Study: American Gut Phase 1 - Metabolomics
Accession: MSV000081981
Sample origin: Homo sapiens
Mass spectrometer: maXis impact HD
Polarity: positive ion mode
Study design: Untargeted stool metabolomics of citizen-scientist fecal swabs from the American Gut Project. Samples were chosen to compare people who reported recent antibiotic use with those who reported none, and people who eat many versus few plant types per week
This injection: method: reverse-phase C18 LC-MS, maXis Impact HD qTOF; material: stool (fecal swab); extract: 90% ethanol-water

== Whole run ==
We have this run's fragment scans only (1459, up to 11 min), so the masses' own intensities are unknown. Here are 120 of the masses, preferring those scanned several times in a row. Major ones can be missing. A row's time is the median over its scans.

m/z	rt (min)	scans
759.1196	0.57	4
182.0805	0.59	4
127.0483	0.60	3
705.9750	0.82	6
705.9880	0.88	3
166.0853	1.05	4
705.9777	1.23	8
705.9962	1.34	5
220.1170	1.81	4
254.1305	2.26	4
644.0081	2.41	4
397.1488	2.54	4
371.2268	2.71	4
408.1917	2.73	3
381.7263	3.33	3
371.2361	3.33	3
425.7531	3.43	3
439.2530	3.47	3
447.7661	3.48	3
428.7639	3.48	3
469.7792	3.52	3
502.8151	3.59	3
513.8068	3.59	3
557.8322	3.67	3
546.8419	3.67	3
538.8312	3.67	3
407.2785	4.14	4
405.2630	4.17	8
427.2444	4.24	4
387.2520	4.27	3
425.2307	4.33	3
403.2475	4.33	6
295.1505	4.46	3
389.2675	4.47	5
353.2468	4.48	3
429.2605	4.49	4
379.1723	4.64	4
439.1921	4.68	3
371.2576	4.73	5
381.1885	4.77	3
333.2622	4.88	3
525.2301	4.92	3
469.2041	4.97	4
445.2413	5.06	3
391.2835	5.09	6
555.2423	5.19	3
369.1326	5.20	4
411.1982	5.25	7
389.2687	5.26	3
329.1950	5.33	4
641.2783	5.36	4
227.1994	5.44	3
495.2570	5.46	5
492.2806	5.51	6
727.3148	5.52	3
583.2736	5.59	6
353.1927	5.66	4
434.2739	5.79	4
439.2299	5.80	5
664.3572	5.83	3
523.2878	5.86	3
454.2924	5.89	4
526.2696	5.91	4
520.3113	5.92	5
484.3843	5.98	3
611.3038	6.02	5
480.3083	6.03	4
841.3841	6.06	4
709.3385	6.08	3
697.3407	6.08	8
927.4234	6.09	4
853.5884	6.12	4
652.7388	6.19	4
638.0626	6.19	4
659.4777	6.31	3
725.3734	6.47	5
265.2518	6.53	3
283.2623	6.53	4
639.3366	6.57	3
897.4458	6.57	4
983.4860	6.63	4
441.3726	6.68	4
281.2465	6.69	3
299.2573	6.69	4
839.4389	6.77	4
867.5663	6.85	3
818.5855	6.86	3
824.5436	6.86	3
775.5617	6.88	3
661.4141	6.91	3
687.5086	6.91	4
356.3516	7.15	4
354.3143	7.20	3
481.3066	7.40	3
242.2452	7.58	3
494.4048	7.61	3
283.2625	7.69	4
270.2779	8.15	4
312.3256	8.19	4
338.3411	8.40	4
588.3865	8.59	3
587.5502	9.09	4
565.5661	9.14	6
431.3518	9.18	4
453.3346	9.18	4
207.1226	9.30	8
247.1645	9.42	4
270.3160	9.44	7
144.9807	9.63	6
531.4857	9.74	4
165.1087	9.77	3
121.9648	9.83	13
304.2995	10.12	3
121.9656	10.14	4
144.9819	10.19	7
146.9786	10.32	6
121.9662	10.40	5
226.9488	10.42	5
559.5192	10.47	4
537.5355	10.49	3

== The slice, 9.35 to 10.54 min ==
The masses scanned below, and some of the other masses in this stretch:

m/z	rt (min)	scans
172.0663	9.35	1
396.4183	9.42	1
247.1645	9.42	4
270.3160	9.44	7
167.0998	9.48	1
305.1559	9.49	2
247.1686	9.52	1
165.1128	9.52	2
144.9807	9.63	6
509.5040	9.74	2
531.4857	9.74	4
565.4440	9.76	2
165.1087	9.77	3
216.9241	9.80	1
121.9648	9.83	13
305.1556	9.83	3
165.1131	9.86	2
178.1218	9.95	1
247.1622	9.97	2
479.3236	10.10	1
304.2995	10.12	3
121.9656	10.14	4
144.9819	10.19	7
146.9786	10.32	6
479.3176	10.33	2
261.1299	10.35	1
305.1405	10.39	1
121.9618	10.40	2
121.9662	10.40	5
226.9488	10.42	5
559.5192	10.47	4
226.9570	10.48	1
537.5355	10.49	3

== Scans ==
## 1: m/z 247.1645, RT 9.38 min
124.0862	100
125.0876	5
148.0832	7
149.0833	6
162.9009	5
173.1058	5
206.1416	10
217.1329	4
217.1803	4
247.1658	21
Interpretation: Tentative composition C11H23N2O4+. A better scan would help confirm this. Much of the strong signal is not assigned to this ion.

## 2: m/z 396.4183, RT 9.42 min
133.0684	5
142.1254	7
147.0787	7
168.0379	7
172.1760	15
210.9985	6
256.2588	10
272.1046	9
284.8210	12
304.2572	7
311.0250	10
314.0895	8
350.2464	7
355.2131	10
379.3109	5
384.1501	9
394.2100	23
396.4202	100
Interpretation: Tentative composition C26H54NO+. A better scan would help confirm this.

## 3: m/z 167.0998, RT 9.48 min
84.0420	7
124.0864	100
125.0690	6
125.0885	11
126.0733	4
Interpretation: C8H12N3O+; most likely C8H11N3O as [M+H]+. No structure assigned. The selected precursor is its M+1 isotope peak.

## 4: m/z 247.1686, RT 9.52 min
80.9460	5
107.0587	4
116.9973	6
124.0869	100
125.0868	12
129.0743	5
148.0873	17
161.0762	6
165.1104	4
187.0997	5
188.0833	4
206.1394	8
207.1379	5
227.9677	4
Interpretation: Tentative composition C16H23O2+. A better scan would help confirm this.

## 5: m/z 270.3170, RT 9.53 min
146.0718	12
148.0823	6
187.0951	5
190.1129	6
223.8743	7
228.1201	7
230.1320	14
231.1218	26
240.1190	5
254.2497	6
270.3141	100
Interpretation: Tentative composition C18H40N+. A better scan would help confirm this.

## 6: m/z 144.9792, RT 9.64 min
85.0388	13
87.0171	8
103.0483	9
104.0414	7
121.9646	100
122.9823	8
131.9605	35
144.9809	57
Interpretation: Reads as inorganic or metal-containing ion. A better scan would help confirm this.

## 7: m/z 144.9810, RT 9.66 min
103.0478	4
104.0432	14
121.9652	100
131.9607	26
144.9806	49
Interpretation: Tentative composition C2H7ClO3P+. A better scan would help confirm this. Much of the strong signal is not assigned to this ion.

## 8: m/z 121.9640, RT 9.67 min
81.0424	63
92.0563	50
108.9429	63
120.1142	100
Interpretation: Reads as inorganic or metal-containing ion. A better scan would help confirm this.

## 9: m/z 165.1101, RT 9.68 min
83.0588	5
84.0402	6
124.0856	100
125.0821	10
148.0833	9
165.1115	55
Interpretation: Tentative composition C6H14N4Na+. The call may need more than this one scan.

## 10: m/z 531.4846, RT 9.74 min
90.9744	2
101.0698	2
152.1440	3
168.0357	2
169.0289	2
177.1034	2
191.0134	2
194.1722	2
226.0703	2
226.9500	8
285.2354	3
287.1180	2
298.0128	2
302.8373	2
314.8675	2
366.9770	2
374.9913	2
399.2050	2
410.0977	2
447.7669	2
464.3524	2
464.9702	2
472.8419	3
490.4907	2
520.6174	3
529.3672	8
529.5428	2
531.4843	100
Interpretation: Tentative composition C32H64N2NaO2+. Another ion of the same compound would help confirm this.

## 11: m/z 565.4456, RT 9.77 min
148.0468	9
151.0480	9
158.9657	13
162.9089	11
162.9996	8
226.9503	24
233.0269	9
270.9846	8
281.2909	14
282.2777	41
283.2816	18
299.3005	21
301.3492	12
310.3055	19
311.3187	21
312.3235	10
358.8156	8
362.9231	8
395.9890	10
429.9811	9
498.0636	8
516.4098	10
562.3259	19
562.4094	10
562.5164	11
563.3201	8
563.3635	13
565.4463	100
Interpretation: Tentative composition C32H62NaO6+. Another ion of the same compound would help confirm this.

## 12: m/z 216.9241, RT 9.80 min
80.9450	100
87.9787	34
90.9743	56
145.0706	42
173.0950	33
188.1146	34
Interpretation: Reads as salt cluster ion (C2O2ClF3Na3+). A better scan would help confirm this.

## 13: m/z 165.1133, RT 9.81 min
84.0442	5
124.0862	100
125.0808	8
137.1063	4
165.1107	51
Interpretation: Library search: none. Tentative formulas, best first: C8H13N4+ 0.89. Low-mass fragments fit 124.0862 C6H10N3+.

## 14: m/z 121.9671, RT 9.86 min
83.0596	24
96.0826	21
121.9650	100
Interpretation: Reads as inorganic or metal-containing ion. A better scan would help confirm this.

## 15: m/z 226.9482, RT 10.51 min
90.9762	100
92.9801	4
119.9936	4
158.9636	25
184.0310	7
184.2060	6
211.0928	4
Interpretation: Reads as inorganic or metal-containing ion. A better scan would help confirm this.

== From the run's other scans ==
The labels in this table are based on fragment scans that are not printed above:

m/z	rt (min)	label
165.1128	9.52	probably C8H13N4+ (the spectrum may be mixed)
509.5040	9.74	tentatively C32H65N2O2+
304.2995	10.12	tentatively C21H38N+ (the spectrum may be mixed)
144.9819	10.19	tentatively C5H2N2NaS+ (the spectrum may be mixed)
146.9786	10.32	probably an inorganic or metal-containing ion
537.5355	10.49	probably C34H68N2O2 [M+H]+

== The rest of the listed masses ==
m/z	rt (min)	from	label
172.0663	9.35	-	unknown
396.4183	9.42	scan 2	tentatively C26H54NO+
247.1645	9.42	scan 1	tentatively C11H23N2O4+ (the spectrum may be mixed)
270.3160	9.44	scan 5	tentatively C18H40N+
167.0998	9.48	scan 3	perhaps an isotope peak of C8H12N3O+
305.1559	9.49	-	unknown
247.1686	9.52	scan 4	tentatively C16H23O2+
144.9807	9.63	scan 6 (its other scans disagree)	probably an inorganic or metal-containing ion
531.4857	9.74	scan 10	tentatively C32H64N2NaO2+
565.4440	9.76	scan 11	tentatively C32H62NaO6+
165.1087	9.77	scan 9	tentatively C6H14N4Na+
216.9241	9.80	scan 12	probably a salt cluster ion
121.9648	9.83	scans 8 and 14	probably an inorganic or metal-containing ion
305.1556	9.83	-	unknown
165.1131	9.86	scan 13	unknown
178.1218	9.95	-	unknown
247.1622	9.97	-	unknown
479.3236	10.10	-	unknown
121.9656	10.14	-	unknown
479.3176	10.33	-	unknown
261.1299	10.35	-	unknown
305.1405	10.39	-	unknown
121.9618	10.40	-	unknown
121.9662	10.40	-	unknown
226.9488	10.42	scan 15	probably an inorganic or metal-containing ion
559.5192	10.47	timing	probably [M+Na]+ of the molecule that gives 537.5355 (C34H68N2O2)
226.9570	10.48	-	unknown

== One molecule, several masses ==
- At 10.49 min, 2 masses probably come from one molecule, C34H68N2O2: 537.5355 [M+H]+ and 559.5192 [M+Na]+.